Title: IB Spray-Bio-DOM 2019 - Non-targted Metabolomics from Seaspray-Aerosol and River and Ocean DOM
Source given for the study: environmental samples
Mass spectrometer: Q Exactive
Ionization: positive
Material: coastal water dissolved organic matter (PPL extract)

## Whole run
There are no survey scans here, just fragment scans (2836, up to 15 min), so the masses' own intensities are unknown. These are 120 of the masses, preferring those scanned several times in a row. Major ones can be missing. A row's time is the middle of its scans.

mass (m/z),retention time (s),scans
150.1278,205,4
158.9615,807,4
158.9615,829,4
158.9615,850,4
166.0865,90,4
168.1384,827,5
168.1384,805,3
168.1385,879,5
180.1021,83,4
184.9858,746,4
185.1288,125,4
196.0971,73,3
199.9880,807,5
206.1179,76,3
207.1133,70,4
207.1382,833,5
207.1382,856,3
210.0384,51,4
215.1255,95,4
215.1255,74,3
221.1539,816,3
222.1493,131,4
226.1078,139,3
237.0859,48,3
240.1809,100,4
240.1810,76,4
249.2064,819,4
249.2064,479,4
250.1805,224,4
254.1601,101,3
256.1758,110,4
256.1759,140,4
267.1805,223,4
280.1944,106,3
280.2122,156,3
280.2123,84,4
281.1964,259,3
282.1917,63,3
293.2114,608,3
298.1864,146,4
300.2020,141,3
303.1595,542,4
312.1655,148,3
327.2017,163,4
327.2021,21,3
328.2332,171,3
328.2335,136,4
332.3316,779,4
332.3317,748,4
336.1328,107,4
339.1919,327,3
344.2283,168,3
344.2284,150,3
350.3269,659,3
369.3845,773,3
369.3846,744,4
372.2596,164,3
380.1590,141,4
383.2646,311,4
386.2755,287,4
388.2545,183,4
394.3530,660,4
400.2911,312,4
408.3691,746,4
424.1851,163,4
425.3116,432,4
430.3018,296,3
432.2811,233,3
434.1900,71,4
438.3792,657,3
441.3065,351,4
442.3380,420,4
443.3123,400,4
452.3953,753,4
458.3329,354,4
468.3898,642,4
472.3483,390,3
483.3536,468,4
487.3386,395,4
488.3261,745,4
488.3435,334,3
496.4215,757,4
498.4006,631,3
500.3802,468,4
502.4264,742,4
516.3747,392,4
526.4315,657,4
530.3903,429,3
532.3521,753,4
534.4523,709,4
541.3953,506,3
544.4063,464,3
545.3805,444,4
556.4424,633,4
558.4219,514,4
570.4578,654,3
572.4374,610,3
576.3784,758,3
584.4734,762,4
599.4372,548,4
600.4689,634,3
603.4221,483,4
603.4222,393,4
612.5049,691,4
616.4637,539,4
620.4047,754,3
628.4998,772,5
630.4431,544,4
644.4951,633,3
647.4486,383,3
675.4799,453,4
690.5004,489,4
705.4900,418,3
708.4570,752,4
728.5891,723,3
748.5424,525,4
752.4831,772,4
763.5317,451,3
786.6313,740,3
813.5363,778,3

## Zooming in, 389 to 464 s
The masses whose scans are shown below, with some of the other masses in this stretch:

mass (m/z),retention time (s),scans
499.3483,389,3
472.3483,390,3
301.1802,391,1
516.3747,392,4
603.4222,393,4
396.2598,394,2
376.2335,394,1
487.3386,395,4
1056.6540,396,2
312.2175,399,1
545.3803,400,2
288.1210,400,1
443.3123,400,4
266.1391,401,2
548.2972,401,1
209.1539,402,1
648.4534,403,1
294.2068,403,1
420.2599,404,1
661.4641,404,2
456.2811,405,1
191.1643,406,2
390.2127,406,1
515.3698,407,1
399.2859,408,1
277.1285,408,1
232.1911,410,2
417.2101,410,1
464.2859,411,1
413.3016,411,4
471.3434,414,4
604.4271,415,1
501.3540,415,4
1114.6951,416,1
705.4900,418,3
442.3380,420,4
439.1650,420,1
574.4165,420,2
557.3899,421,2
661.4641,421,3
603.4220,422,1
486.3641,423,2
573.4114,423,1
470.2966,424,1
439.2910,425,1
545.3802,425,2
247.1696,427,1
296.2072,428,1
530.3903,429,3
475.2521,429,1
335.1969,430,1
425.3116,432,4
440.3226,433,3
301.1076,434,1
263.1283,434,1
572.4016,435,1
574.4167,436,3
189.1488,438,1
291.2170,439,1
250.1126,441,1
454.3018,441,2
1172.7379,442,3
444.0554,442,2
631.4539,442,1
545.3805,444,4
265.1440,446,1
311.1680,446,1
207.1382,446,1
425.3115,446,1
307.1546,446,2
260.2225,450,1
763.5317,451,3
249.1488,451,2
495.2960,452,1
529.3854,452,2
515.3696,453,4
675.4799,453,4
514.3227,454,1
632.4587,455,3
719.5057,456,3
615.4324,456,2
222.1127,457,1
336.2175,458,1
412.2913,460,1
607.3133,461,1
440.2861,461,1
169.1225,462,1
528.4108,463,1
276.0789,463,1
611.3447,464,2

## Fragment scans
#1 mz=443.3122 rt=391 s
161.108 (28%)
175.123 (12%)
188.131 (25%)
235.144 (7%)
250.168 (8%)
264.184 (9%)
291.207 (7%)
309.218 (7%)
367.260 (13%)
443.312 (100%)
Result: Level 4: C23H42N2O6 | [M+H]+.
Annotated peaks: 161.108 = C10H13N2+; 175.123 = C11H15N2+; 188.131 = C12H16N2+•; 235.144 = C13H19N2O2+; 250.168 = C14H22N2O2+•; 264.184 = C15H24N2O2+•; 309.218 = C17H29N2O3+; 367.260 = C20H35N2O4+; 443.312 = C23H43N2O6+ (precursor)

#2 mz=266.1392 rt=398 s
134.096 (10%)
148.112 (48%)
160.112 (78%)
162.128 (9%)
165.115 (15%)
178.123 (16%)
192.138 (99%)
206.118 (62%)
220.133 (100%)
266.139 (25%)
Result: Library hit: COCC(=O)N(c1c(C)cccc1C)C(C)C(=O)O; C14H19NO4; [M+H]+. No standard was run, so an isomer is possible.
Annotated peaks: 134.096 = C9H12N+; 148.112 = C10H14N+; 160.112 = C11H14N+; 162.128 = C11H16N+; 165.115 = C10H15NO+•; 178.123 = C11H16NO+; 192.138 = C12H18NO+; 206.118 = C12H16NO2+; 220.133 = C13H18NO2+; 266.139 = C14H20NO4+ (precursor)

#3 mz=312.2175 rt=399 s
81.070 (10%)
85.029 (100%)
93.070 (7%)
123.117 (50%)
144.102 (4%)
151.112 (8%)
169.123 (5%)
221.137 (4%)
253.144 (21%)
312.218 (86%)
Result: Fragments are those of a acylcarnitine. Mass fits CAR 10:2, C17H29NO4, as [M+H]+. The chain is known only by its carbons and double bonds.
Annotated peaks: 81.070 = C6H9+; 85.029 = C4H5O2+; 93.070 = C7H9+; 123.117 = C9H15+; 151.112 = C10H15O+; 169.123 = C10H17O2+; 253.144 = C14H21O4+; 312.218 = C17H30NO4+ (precursor)

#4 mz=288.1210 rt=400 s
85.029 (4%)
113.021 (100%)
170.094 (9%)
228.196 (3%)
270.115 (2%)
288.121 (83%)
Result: Comes out with scan 2, and together they fit one molecule, C14H19NO4, as [M+H]+ there and [M+Na]+ here. From this scan alone: [M+Na]+ of C14H19NO4; probably N-(2,6-Dimethylphenyl)-N-(methoxyacetyl) alanine, COCC(=O)N(c1c(C)cccc1C)C(C)C(=O)O or a near isomer. (p = 0.71).
Annotated peaks: 113.021 = C3H6NaO3+; 170.094 = C10H13NNa+; 288.121 = C14H19NNaO4+ (precursor)
Candidates for C14H19NO4 [M+Na]+, with the chance of each: 0.12 N-(2,6-Dimethylphenyl)-N-(methoxyacetyl) alanine, COCC(=O)N(c1c(C)cccc1C)C(C)C(=O)O; 0.88 not listed

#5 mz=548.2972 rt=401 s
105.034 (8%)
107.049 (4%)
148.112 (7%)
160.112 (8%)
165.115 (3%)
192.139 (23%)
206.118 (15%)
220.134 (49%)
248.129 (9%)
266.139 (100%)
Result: Comes out with scan 2, and together they fit one molecule, C14H19NO4, as [M+H]+ there and [2M+NH4]+ here. Going by this scan only: [2M+NH4]+ of C14H19NO4; a weak lead is N-(2,6-Dimethylphenyl)-N-(methoxyacetyl) alanine, COCC(=O)N(c1c(C)cccc1C)C(C)C(=O)O or something close to it. This ion alone may not settle the call. (p = 0.65).
Annotated peaks: 105.034 = C7H5O+; 107.049 = C7H7O+; 148.112 = C10H14N+; 160.112 = C11H14N+; 192.139 = C12H18NO+; 206.118 = C12H16NO2+; 220.134 = C13H18NO2+; 248.129 = C14H18NO3+; 266.139 = C14H20NO4+

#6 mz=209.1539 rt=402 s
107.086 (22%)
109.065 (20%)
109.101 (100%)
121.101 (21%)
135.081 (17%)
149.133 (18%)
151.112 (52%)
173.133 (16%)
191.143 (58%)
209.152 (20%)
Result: Ion formula C13H21O2+; adduct and structure open. (p = 1.00).
Annotated peaks: 107.086 = C8H11+; 109.065 = C7H9O+; 109.101 = C8H13+; 121.101 = C9H13+; 135.081 = C9H11O+; 149.133 = C11H17+; 151.112 = C10H15O+; 173.133 = C13H17+; 191.143 = C13H19O+; 209.152 = C13H21O2+ (precursor)

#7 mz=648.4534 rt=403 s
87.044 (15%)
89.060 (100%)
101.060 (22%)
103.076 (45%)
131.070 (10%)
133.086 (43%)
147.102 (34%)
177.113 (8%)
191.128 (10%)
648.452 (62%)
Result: Likely formula C30H62O13 ([M+NH4]+, ion C30H66NO13+). (p = 0.87). Likely class: Organooxygen compounds.
Annotated peaks: 87.044 = C4H7O2+; 89.060 = C4H9O2+; 101.060 = C5H9O2+; 103.076 = C5H11O2+; 131.070 = C6H11O3+; 147.102 = C7H15O3+; 177.113 = C8H17O4+; 191.128 = C9H19O4+; 648.452 = C30H66NO13+ (precursor)

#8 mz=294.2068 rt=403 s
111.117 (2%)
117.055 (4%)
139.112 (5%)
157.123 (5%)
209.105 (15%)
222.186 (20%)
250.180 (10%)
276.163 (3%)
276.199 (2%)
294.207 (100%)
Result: Ion formula C17H28NO3+; adduct and structure open. (p = 0.97).
Annotated peaks: 111.117 = C8H15+; 117.055 = C5H9O3+; 139.112 = C9H15O+; 157.123 = C9H17O2+; 209.105 = C11H15NO3+•; 222.186 = C14H24NO+; 250.180 = C15H24NO2+; 294.207 = C17H28NO3+ (precursor)

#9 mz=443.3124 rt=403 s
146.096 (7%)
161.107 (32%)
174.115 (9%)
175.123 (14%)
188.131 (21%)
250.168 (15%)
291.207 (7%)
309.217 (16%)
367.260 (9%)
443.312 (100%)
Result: C23H43N2O6+ fits the precursor's mass; [M+H]+ of C23H42N2O6. Structure not assigned.
Annotated peaks: 146.096 = C10H12N+; 161.107 = C10H13N2+; 174.115 = C11H14N2+•; 175.123 = C11H15N2+; 188.131 = C12H16N2+•; 250.168 = C14H22N2O2+•; 309.217 = C17H29N2O3+; 367.260 = C20H35N2O4+; 443.312 = C23H43N2O6+ (precursor)

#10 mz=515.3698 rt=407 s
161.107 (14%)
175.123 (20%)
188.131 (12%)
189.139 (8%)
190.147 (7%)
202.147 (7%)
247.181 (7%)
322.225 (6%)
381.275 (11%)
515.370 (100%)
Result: Best formula C27H50N2O7 as [M+H]+; not identified further.
Annotated peaks: 161.107 = C10H13N2+; 175.123 = C11H15N2+; 188.131 = C12H16N2+•; 189.139 = C12H17N2+; 190.147 = C12H18N2+•; 202.147 = C13H18N2+•; 247.181 = C15H23N2O+; 322.225 = C18H30N2O3+•; 381.275 = C21H37N2O4+; 515.370 = C27H51N2O7+ (precursor)

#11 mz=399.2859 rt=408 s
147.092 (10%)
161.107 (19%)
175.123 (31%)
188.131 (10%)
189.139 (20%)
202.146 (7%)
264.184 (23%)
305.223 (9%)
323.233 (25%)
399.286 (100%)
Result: Candidate ion formulas, none certain: C21H39N2O5+ 0.88. Top candidate: [M+H]+ of C21H38N2O5. Under C21H39N2O5+: peaks explained: 323.233 C18H31N2O3+, 305.223 C18H29N2O2+, 189.139 C12H17N2+, 175.123 C11H15N2+, 161.107 C10H13N2+, 147.092 C9H11N2+.

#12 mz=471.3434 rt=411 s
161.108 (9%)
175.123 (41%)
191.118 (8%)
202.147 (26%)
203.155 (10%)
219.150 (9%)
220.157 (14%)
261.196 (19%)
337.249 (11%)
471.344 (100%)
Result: Ion C25H47N2O6+; neutral C25H46N2O6, RDBE 4; structure open.
Annotated peaks: 161.108 = C10H13N2+; 175.123 = C11H15N2+; 191.118 = C11H15N2O+; 202.147 = C13H18N2+•; 203.155 = C13H19N2+; 219.150 = C13H19N2O+; 220.157 = C13H20N2O+•; 337.249 = C19H33N2O3+; 471.344 = C25H47N2O6+ (precursor)

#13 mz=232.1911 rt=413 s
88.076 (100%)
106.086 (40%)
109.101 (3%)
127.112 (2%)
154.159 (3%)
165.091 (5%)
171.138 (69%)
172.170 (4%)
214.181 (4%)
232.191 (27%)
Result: Level 3: related to the [M+H]+ ion of Lauryl diethanolamide, CCCCCCCCCCCC(=O)N(CCO)CCO, with -C4H8 (-56.0626 Da). (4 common, 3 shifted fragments) Formula C12H25NO3, [M+H]+. The link is tentative.
Annotated peaks: 88.076 = C4H10NO+; 106.086 = C4H12NO2+; 109.101 = C8H13+; 127.112 = C8H15O+; 171.138 = C10H19O2+; 214.181 = C12H24NO2+; 232.191 = C12H26NO3+ (precursor)

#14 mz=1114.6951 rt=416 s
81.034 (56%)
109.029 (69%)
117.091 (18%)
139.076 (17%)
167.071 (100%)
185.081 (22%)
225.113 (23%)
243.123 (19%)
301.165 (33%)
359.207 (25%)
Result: Small ions: 167.071 C9H11O3+, 139.076 C8H11O2+, 117.091 C6H13O2+, 109.029 C6H5O2+, 81.034 C5H5O+.

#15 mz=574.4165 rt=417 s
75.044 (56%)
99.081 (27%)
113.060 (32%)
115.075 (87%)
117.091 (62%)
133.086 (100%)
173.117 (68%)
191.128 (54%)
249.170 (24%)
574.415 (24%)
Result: Likely formula C27H56O11 ([M+NH4]+, ion C27H60NO11+). (p = 0.96).
Annotated peaks: 75.044 = C3H7O2+; 99.081 = C6H11O+; 113.060 = C6H9O2+; 115.075 = C6H11O2+; 117.091 = C6H13O2+; 173.117 = C9H17O3+; 191.128 = C9H19O4+; 249.170 = C12H25O5+; 574.415 = C27H60NO11+ (precursor)

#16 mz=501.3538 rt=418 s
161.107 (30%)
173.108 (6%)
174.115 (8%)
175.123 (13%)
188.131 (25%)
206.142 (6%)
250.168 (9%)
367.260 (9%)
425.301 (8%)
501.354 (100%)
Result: Candidate ion formulas, none certain: C26H49N2O7+ 0.88. Top candidate: [M+H]+ of C26H48N2O7. Under C26H49N2O7+: peaks explained: 425.301 C23H41N2O5+, 367.260 C20H35N2O4+, 175.123 C11H15N2+, 173.108 C11H13N2+, 161.107 C10H13N2+.

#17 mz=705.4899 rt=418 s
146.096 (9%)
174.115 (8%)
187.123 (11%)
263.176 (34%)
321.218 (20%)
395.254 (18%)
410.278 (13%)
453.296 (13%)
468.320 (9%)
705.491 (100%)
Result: Small ions: 146.096 C10H12N+.

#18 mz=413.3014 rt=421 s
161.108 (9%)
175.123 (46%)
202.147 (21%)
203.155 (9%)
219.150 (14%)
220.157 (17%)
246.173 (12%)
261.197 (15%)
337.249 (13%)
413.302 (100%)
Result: Candidate ion formulas, none certain: C22H41N2O5+ 0.37. Small ions: 161.108 C10H13N2+.

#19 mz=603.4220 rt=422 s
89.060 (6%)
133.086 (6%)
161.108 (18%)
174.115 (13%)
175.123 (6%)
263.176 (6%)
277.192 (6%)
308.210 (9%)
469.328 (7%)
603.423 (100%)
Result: Candidate ion formulas, none certain: C31H59N2O9+ 0.75. Top candidate: [M+H]+ of C31H58N2O9. Under C31H59N2O9+: peaks explained: 469.328 C25H45N2O6+, 277.192 C16H25N2O2+, 263.176 C15H23N2O2+, 175.123 C11H15N2+, 161.108 C10H13N2+.

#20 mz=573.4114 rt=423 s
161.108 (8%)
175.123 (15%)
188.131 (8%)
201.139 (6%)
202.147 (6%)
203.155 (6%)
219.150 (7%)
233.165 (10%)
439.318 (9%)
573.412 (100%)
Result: Candidate ion formulas, none certain: C30H57N2O8+ 0.87. Top candidate: [M+H]+ of C30H56N2O8. Under C30H57N2O8+: peaks explained: 439.318 C24H43N2O5+, 233.165 C14H21N2O+, 219.150 C13H19N2O+, 203.155 C13H19N2+, 201.139 C13H17N2+, 175.123 C11H15N2+, 161.108 C10H13N2+.

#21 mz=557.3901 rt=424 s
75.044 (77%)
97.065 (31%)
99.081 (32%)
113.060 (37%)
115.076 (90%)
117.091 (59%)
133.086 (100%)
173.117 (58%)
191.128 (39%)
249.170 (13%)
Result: Appears at about the same time as scan 15, and together they fit one molecule, C27H56O11, as [M+NH4]+ there and [M+H]+ here. So this ion is probably C27H57O11+.
Annotated peaks: 75.044 = C3H7O2+; 97.065 = C6H9O+; 99.081 = C6H11O+; 113.060 = C6H9O2+; 115.076 = C6H11O2+; 117.091 = C6H13O2+; 173.117 = C9H17O3+; 191.128 = C9H19O4+; 249.170 = C12H25O5+

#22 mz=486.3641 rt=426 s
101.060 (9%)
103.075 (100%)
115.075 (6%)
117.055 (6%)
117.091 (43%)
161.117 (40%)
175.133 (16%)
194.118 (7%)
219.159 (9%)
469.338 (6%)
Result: Likely formula C23H48O9 ([M+NH4]+, ion C23H52NO9+). (p = 0.99).
Annotated peaks: 101.060 = C5H9O2+; 103.075 = C5H11O2+; 115.075 = C6H11O2+; 117.055 = C5H9O3+; 117.091 = C6H13O2+; 161.117 = C8H17O3+; 175.133 = C9H19O3+; 194.118 = C11H16NO2+; 219.159 = C11H23O4+; 469.338 = C23H49O9+

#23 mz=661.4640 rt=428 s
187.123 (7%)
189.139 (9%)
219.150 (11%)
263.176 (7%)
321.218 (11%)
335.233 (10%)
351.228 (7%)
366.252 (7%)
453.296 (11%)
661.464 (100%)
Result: Unknown.

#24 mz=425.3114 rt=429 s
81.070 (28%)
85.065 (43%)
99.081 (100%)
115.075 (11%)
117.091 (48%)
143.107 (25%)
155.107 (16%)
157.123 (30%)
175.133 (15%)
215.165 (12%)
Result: Ion formula C21H45O8+; adduct and structure open. (p = 0.93).
Annotated peaks: 81.070 = C6H9+; 85.065 = C5H9O+; 99.081 = C6H11O+; 115.075 = C6H11O2+; 117.091 = C6H13O2+; 143.107 = C8H15O2+; 155.107 = C9H15O2+; 157.123 = C9H17O2+; 175.133 = C9H19O3+; 215.165 = C12H23O3+

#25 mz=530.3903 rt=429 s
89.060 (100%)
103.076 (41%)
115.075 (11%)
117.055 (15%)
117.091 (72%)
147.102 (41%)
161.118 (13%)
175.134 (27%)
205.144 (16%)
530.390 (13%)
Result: Likely formula C25H52O10 ([M+NH4]+, ion C25H56NO10+). (p = 0.96).
Annotated peaks: 89.060 = C4H9O2+; 103.076 = C5H11O2+; 115.075 = C6H11O2+; 117.055 = C5H9O3+; 117.091 = C6H13O2+; 147.102 = C7H15O3+; 161.118 = C8H17O3+; 175.134 = C9H19O3+; 205.144 = C10H21O4+; 530.390 = C25H56NO10+ (precursor)

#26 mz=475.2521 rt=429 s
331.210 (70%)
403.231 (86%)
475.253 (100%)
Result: Likely formula C21H40O10 ([M+Na]+, ion C21H40NaO10+). (p = 0.83).
Annotated peaks: 331.210 = C15H32NaO6+; 403.231 = C18H36NaO8+; 475.253 = C21H40NaO10+ (precursor)

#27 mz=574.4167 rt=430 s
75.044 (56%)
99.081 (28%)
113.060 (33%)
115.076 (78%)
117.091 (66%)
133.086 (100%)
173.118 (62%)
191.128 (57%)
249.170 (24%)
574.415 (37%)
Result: Likely formula C27H56O11 ([M+NH4]+, ion C27H60NO11+). (p = 0.96).
Annotated peaks: 75.044 = C3H7O2+; 99.081 = C6H11O+; 113.060 = C6H9O2+; 115.076 = C6H11O2+; 117.091 = C6H13O2+; 173.118 = C9H17O3+; 191.128 = C9H19O4+; 249.170 = C12H25O5+; 574.415 = C27H60NO11+ (precursor)

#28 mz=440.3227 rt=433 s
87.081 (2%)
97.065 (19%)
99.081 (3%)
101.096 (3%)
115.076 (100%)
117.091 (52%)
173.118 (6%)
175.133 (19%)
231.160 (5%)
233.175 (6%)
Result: Likely formula C21H42O8 ([M+NH4]+, ion C21H46NO8+). (p = 0.99). Likely class: Organooxygen compounds.
Annotated peaks: 97.065 = C6H9O+; 115.076 = C6H11O2+; 117.091 = C6H13O2+; 173.118 = C9H17O3+; 175.133 = C9H19O3+; 231.160 = C12H23O4+; 233.175 = C12H25O4+
Candidates for C21H42O8 [M+NH4]+, with the chance of each: 0.13 CC(O)COC(C)COC(C)COC(C)COC(C)COC(C)COCC1CO1 (in silico); 0.87 not listed

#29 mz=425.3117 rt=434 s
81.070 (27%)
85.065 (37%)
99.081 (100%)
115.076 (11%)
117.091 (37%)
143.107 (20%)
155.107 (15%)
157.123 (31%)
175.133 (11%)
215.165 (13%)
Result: Likely formula C21H44O8 ([M+H]+, ion C21H45O8+). (p = 0.91).
Annotated peaks: 81.070 = C6H9+; 85.065 = C5H9O+; 99.081 = C6H11O+; 115.076 = C6H11O2+; 117.091 = C6H13O2+; 143.107 = C8H15O2+; 155.107 = C9H15O2+; 157.123 = C9H17O2+; 175.133 = C9H19O3+; 215.165 = C12H23O3+

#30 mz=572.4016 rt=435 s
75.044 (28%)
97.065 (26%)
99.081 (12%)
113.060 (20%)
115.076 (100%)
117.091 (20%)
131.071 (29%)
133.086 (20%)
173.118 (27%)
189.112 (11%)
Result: Best ion formula, uncertain: C27H58NO11+. (p = 0.56).
Annotated peaks: 75.044 = C3H7O2+; 97.065 = C6H9O+; 99.081 = C6H11O+; 113.060 = C6H9O2+; 115.076 = C6H11O2+; 117.091 = C6H13O2+; 131.071 = C6H11O3+; 173.118 = C9H17O3+; 189.112 = C9H17O4+

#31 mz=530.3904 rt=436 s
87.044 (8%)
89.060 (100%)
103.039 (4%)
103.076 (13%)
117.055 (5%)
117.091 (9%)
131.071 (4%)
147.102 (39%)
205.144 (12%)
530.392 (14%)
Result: Likely formula C25H52O10 ([M+NH4]+, ion C25H56NO10+). (p = 0.90).
Annotated peaks: 87.044 = C4H7O2+; 89.060 = C4H9O2+; 103.039 = C4H7O3+; 103.076 = C5H11O2+; 117.055 = C5H9O3+; 117.091 = C6H13O2+; 131.071 = C6H11O3+; 147.102 = C7H15O3+; 205.144 = C10H21O4+; 530.392 = C25H56NO10+ (precursor)

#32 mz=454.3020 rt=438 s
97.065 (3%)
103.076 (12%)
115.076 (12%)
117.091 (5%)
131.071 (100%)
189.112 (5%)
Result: Best ion formula, uncertain: C21H44NO9+. (p = 0.66).
Annotated peaks: 103.076 = C5H11O2+; 115.076 = C6H11O2+; 117.091 = C6H13O2+; 131.071 = C6H11O3+; 189.112 = C9H17O4+

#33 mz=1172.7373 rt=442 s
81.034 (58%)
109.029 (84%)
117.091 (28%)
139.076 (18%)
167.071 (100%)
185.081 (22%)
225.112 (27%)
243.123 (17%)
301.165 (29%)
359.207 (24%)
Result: Small ions: 167.071 C9H11O3+, 139.076 C8H11O2+, 117.091 C6H13O2+, 109.029 C6H5O2+, 81.034 C5H5O+.

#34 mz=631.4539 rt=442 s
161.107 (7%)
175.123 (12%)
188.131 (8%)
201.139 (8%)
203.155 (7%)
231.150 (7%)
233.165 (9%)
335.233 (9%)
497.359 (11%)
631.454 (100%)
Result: Candidate ion formulas, none certain: C33H63N2O9+ 0.16. Small ions: 161.107 C10H13N2+.

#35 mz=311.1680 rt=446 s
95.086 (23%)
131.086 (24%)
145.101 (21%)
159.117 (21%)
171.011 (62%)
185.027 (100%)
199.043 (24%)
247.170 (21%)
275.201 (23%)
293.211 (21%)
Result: Candidate ion formulas, none certain: C17H27O3S+ 0.56. Under C17H27O3S+: assigned ions: 247.170 C16H23O2+, 199.043 C9H11O3S+, 185.027 C8H9O3S+, 171.011 C7H7O3S+, 159.117 C12H15+, 145.101 C11H13+, 131.086 C10H11+, 95.086 C7H11+.

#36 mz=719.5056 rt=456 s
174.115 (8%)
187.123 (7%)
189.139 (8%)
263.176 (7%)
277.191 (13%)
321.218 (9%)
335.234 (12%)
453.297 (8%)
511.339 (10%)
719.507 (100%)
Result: No annotation.

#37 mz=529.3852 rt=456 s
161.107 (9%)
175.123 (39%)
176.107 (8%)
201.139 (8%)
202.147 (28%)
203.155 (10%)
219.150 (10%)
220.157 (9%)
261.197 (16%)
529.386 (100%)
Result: Candidate ion formulas, none certain: C28H53N2O7+ 0.67. Under C28H53N2O7+: fragment formulas: 261.197 C16H25N2O+, 219.150 C13H19N2O+, 203.155 C13H19N2+, 201.139 C13H17N2+, 176.107 C11H14NO+, 175.123 C11H15N2+, 161.107 C10H13N2+.

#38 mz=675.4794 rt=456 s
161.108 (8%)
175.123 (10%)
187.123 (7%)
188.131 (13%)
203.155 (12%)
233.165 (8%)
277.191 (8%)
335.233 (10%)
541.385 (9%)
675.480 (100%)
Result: Candidate ion formulas, none certain: C35H67N2O10+ 0.15. Small ions: 161.108 C10H13N2+.

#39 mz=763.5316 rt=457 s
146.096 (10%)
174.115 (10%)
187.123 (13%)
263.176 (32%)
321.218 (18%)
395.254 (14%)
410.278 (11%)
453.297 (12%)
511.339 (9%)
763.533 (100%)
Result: Small ions: 146.096 C10H12N+.

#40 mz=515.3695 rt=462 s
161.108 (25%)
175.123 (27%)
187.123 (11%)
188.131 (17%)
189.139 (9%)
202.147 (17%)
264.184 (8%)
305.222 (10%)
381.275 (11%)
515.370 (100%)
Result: Candidate ion formulas, none certain: C27H51N2O7+ 0.65. Under C27H51N2O7+: assigned product ions: 381.275 C21H37N2O4+, 189.139 C12H17N2+, 187.123 C12H15N2+, 175.123 C11H15N2+, 161.108 C10H13N2+.

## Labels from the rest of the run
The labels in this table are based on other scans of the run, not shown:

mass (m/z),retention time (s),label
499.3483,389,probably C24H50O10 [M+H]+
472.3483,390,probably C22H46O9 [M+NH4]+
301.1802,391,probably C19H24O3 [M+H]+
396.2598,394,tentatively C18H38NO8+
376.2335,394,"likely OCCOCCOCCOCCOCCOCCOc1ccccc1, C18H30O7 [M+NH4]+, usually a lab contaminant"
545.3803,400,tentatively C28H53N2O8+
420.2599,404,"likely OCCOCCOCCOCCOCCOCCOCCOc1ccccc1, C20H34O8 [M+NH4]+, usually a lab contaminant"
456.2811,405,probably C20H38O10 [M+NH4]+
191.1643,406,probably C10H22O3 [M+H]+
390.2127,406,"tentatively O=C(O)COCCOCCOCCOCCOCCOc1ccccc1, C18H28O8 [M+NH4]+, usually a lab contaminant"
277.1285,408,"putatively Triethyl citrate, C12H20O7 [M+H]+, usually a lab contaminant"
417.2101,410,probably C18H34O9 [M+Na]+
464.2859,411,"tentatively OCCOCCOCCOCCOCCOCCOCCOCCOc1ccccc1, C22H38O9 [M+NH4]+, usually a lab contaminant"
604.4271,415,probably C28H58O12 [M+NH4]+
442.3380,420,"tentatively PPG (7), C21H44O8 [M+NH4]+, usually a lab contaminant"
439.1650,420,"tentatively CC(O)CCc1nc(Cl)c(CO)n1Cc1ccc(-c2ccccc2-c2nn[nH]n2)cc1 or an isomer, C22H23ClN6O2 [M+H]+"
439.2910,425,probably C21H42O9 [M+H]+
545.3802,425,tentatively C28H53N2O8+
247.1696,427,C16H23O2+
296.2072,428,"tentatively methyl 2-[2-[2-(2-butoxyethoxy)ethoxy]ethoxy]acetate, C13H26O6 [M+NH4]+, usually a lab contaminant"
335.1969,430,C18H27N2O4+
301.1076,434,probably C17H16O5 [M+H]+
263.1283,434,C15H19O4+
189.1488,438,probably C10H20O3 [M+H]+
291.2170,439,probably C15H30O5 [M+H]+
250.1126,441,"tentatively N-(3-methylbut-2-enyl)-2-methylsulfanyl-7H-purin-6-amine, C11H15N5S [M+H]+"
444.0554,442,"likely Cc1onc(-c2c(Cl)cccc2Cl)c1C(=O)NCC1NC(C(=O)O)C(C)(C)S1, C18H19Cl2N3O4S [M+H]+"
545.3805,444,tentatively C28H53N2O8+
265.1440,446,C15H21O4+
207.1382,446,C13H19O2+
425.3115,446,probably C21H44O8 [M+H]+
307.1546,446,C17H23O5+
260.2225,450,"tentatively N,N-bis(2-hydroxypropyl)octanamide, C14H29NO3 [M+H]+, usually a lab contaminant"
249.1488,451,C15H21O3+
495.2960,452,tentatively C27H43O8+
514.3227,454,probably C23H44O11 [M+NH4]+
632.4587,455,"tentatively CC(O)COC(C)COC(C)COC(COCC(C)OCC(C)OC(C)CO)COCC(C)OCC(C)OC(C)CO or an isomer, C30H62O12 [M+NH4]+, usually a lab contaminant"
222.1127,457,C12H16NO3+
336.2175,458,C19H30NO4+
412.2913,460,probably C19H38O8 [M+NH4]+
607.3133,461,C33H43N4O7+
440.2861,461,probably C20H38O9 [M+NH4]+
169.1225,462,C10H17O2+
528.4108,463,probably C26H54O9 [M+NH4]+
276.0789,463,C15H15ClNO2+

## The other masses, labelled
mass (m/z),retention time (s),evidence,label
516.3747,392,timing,probably [M+NH4]+ of the molecule that gives 499.3483 (C24H50O10)
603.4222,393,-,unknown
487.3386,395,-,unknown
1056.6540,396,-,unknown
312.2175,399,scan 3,"CAR 10:2, C17H29NO4 [M+H]+"
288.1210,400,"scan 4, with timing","likely N-(2,6-Dimethylphenyl)-N-(methoxyacetyl) alanine or an isomer, C14H19NO4 [M+Na]+, though it may just be [M+Na]+ of the molecule that gives 266.1391 (putatively COCC(=O)N(c1c(C)cccc1C)C(C)C(=O)O)"
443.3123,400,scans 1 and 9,probably C23H42N2O6 [M+H]+
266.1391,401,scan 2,"putatively COCC(=O)N(c1c(C)cccc1C)C(C)C(=O)O, C14H19NO4 [M+H]+"
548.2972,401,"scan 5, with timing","tentatively N-(2,6-Dimethylphenyl)-N-(methoxyacetyl) alanine or an isomer, C14H19NO4 [2M+NH4]+, though it may just be [2M+NH4]+ of the molecule that gives 266.1391 (putatively COCC(=O)N(c1c(C)cccc1C)C(C)C(=O)O)"
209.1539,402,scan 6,C13H21O2+
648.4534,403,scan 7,probably C30H62O13 [M+NH4]+
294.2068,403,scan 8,C17H28NO3+
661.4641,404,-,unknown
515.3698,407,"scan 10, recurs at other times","probably C27H50N2O7 [M+H]+ (perhaps background, or a peak's tail)"
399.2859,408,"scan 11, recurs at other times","unknown (perhaps background, or a peak's tail)"
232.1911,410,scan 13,probably C12H25NO3 [M+H]+
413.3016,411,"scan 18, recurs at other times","unknown (perhaps background, or a peak's tail)"
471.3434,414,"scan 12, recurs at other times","C25H47N2O6+ (perhaps background, or a peak's tail)"
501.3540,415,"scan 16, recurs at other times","unknown (perhaps background, or a peak's tail)"
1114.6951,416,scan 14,unknown
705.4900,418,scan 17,unknown
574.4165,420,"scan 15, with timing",probably [M+NH4]+ of the molecule that gives 557.3899 (C27H56O11)
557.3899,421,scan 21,probably C27H56O11 [M+H]+
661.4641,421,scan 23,unknown
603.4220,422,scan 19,unknown
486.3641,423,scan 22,probably C23H48O9 [M+NH4]+
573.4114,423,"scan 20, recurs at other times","unknown (perhaps background, or a peak's tail)"
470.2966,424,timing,probably [M+NH4]+ of the molecule that gives 475.2521 (C21H40O10)
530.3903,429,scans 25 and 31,probably C25H52O10 [M+NH4]+
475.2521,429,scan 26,probably C21H40O10 [M+Na]+
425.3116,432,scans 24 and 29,probably C21H44O8 [M+H]+
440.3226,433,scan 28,probably C21H42O8 [M+NH4]+
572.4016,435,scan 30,tentatively C27H58NO11+
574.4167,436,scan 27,probably C27H56O11 [M+NH4]+
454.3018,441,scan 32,tentatively C21H44NO9+
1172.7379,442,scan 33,unknown
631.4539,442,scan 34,unknown
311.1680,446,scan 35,unknown
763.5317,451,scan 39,unknown
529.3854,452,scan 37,unknown
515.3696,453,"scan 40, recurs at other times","unknown (perhaps background, or a peak's tail)"
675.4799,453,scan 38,unknown
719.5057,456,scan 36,unknown
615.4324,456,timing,"probably [M+H]+ of the molecule that gives 632.4587 (C30H62O12), usually a lab contaminant"
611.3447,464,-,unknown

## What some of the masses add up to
- At 389 s, 2 masses probably come from one molecule, C24H50O10: 499.3483 [M+H]+ and 516.3747 [M+NH4]+.
- At 421 s, 2 masses probably come from one molecule, C27H56O11: 557.3899 [M+H]+ and 574.4165 [M+NH4]+.
- At 429 s, 2 masses probably come from one molecule, C21H40O10: 475.2521 [M+Na]+ and 470.2966 [M+NH4]+.
- At 455 s, 2 masses probably come from one molecule, tentatively CC(O)COC(C)COC(C)COC(COCC(C)OCC(C)OC(C)CO)COCC(C)OCC(C)OC(C)CO or an isomer (C30H62O12), usually a lab contaminant: 632.4587 [M+NH4]+ and 615.4324 [M+H]+.